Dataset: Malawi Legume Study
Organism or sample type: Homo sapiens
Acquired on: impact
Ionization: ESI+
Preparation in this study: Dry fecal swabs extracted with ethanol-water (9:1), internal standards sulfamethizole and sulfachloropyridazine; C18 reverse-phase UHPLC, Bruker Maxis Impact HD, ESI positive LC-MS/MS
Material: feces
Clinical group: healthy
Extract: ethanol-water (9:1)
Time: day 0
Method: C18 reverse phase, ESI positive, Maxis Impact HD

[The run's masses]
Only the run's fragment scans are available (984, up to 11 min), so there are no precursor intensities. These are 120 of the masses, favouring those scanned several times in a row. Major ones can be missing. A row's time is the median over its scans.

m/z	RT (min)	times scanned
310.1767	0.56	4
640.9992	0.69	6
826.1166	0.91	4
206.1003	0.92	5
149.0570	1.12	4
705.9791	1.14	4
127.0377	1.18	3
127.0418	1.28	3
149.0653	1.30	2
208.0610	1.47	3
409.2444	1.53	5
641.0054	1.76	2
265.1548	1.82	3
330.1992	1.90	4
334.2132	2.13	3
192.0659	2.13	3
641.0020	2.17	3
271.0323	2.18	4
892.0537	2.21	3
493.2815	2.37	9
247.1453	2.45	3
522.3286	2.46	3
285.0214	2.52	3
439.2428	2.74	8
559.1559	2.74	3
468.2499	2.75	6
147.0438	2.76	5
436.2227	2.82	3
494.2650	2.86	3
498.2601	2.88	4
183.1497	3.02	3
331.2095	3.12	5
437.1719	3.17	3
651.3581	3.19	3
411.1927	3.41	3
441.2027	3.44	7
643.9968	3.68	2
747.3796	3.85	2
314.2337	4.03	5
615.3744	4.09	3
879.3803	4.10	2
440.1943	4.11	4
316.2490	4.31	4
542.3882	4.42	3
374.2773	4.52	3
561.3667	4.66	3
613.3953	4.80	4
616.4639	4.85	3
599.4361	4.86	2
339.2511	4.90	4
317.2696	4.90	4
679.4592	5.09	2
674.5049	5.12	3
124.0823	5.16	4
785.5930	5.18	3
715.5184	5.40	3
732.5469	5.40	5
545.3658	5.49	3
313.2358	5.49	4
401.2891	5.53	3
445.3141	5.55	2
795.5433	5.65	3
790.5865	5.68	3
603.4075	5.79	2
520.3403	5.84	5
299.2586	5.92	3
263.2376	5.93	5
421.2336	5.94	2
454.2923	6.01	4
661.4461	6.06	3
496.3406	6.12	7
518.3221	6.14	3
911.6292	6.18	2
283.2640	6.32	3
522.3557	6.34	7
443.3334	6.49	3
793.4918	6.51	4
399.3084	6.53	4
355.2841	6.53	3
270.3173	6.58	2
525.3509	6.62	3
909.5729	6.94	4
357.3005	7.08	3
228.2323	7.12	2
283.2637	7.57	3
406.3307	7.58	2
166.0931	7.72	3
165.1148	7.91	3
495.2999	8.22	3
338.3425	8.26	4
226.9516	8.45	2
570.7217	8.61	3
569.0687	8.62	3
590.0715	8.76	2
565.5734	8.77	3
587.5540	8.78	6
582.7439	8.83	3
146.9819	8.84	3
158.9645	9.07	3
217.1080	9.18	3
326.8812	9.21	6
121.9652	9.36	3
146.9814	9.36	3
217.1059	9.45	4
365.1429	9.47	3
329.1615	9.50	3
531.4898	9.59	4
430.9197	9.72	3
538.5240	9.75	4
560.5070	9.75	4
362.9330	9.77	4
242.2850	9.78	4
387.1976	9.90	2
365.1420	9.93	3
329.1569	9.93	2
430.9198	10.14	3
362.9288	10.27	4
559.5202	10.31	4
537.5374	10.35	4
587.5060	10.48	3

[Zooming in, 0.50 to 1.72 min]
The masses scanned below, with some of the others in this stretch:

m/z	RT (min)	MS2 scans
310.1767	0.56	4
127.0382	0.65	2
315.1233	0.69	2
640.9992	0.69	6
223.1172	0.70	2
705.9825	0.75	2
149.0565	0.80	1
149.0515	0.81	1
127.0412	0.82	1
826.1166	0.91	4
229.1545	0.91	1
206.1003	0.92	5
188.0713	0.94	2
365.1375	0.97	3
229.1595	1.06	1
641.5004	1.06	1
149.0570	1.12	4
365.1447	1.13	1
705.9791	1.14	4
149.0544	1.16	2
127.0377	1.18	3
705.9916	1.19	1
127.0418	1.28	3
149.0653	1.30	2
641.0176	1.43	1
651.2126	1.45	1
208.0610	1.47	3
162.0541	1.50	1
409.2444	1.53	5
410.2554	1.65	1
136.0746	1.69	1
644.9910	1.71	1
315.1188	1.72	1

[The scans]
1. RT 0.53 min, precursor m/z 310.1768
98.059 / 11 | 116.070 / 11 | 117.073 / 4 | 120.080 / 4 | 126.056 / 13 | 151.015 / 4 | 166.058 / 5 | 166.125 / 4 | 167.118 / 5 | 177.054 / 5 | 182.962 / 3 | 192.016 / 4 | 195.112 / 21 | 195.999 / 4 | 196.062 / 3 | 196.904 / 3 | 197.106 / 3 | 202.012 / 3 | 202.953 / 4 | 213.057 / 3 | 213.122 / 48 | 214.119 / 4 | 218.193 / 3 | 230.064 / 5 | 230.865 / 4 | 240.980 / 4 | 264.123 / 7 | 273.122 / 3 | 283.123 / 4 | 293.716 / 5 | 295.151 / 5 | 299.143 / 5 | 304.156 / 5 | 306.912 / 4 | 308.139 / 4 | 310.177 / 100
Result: Ion C15H24N3O4+, likely [M+H]+ of C15H23N3O4; structure open.
Candidates for C15H23N3O4 [M+H]+, with the chance of each: Pro-Pro-Pro, O=C(O)C1CCCN1C(=O)C1CCCN1C(=O)C1CCCN1 (0.40); CC(O)C1C(=O)N2CCCC2C(=O)N2CCCC2C(=O)N1C (in silico) (0.05); none of these (0.55)
Peak assignments: 98.059 = C5H8NO+; 116.070 = C5H10NO2+; 120.080 = C8H10N+; 126.056 = C6H8NO2+; 167.118 = C9H15N2O+; 177.054 = C10H9O3+; 195.112 = C10H15N2O2+; 196.062 = C9H10NO4+; 213.122 = C10H17N2O3+; 214.119 = C9H16N3O3+; 264.123 = C14H18NO4+; 310.177 = C15H24N3O4+ precursor

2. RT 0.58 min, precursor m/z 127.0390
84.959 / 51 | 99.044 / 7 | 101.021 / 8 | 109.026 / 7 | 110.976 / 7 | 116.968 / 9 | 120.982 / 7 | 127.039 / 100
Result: Tentative composition C6H7O3+.

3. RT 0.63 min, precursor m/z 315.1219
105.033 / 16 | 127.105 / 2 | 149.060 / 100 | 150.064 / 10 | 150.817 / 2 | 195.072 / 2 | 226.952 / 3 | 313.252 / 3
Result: Likely Diethylene glycol dibenzoate, O=C(OCCOCCOC(=O)c1ccccc1)c1ccccc1 (C18H18O5, [M+H]+). A better scan would help confirm this.
Candidates for C18H18O5 [M+H]+, with the chance of each: Diethylene glycol dibenzoate, O=C(OCCOCCOC(=O)c1ccccc1)c1ccccc1 (0.87); none of these (0.13)
Peak assignments: 105.033 = C7H5O+ benzoyl; 149.060 = C9H9O2+ (*CCOC(=O)c1ccccc1)

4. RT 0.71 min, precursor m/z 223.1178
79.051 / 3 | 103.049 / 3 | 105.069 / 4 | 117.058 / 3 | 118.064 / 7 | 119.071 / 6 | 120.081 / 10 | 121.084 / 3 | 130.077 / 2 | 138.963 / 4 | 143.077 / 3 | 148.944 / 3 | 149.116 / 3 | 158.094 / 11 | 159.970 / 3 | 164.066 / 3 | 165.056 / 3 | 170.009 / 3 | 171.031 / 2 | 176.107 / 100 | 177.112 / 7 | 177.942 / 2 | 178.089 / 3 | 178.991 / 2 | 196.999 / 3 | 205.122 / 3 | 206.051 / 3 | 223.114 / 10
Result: Small ions: 120.081 C8H10N+, 119.071 C5H11O3+. No formula scored well. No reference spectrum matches.

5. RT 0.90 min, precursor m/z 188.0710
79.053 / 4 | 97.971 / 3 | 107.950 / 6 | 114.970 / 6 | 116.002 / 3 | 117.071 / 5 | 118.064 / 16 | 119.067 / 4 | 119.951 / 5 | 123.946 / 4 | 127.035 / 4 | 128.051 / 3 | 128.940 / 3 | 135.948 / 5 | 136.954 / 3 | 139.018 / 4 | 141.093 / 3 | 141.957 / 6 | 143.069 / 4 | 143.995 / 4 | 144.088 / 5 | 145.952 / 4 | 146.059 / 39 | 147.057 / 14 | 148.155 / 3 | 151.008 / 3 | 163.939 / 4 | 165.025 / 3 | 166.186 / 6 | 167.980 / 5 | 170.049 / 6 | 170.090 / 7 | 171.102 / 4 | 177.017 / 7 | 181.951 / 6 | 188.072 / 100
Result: Small ions: 128.051 C9H6N+, 117.071 C9H9+. No formula scored well. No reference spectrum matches.

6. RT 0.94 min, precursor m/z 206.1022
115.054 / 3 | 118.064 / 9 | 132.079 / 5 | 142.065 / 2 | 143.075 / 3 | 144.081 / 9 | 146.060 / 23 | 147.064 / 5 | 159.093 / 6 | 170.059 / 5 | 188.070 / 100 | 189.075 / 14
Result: No formula scored well. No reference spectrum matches.

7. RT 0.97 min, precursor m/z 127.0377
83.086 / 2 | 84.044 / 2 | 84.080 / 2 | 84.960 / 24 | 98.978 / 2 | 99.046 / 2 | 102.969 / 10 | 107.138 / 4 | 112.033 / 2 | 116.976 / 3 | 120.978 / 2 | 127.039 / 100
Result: Likely inorganic or metal-containing ion.

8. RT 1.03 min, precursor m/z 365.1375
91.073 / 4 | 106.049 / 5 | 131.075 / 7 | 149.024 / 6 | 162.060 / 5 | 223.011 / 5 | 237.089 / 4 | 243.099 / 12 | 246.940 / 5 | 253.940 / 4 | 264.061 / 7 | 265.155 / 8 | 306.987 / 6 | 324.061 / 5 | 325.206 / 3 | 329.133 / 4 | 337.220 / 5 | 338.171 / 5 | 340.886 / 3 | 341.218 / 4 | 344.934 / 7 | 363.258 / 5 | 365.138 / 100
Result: Ion formula C20H22NaO5+; adduct and structure open. This ion alone may not settle the call.

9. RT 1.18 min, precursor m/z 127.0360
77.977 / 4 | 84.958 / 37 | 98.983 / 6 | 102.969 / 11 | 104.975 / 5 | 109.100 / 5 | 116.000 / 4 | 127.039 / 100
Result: Likely inorganic or metal-containing ion. A better scan would help confirm this.

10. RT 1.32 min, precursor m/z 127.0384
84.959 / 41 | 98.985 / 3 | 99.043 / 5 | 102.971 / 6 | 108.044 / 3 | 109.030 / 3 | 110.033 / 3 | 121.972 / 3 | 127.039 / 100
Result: Likely inorganic or metal-containing ion.

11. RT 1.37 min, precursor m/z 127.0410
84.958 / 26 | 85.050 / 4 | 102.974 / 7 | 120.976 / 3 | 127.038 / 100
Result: Likely inorganic or metal-containing ion.

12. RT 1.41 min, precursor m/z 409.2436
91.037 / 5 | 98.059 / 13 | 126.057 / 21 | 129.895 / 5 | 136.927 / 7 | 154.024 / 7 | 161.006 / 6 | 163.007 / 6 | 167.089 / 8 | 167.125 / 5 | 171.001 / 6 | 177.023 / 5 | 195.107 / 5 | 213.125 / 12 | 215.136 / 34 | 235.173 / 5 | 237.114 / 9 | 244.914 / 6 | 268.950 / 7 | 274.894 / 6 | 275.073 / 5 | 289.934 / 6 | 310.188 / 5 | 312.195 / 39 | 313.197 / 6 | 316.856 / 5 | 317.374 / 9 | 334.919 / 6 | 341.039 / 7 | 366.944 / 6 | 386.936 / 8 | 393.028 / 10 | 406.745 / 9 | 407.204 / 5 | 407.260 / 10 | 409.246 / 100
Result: Ion formula C20H33N4O5+; adduct and structure open. A better scan would help confirm this.

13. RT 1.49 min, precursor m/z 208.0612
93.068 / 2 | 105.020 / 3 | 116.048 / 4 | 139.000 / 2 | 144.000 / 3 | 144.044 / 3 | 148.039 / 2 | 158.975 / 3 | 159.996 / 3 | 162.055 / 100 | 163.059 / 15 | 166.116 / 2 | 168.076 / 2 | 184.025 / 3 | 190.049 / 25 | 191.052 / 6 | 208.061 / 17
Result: Ion C10H10NO4+, likely [M+H]+ of C10H9NO4; structure open. A better scan would help confirm this.
Peak assignments: 162.055 = C9H8NO2+; 190.049 = C10H8NO3+; 208.061 = C10H10NO4+ precursor

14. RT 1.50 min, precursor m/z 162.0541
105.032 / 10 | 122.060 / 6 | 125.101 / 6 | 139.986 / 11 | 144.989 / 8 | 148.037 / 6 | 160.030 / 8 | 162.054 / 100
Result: Tentative composition C9H8NO2+. A better scan would help confirm this.

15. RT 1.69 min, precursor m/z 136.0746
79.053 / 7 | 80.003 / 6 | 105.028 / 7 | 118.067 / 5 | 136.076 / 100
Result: Tentative composition C8H10NO+. A better scan would help confirm this.

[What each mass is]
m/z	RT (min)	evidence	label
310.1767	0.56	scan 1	probably C15H23N3O4 [M+H]+
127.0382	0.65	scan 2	tentatively C6H7O3+
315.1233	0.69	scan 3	likely Diethylene glycol dibenzoate, C18H18O5 [M+H]+, usually a lab contaminant
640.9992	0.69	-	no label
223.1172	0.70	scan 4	no label
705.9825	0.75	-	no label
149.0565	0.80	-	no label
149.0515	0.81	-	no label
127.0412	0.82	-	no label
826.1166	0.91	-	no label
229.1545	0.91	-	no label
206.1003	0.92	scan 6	no label
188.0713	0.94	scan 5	no label
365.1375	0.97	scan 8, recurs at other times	probably C20H22NaO5+ (perhaps background, or a peak's tail)
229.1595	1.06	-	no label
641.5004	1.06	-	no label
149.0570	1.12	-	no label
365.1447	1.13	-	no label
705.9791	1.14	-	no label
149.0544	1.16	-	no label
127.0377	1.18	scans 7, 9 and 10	probably an inorganic or metal-containing ion
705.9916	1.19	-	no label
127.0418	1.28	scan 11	probably an inorganic or metal-containing ion
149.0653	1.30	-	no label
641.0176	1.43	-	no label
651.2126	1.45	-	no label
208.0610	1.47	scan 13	probably C10H9NO4 [M+H]+
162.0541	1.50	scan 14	tentatively C9H8NO2+
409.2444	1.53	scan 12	probably C20H33N4O5+
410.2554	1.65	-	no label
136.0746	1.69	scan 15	tentatively C8H10NO+
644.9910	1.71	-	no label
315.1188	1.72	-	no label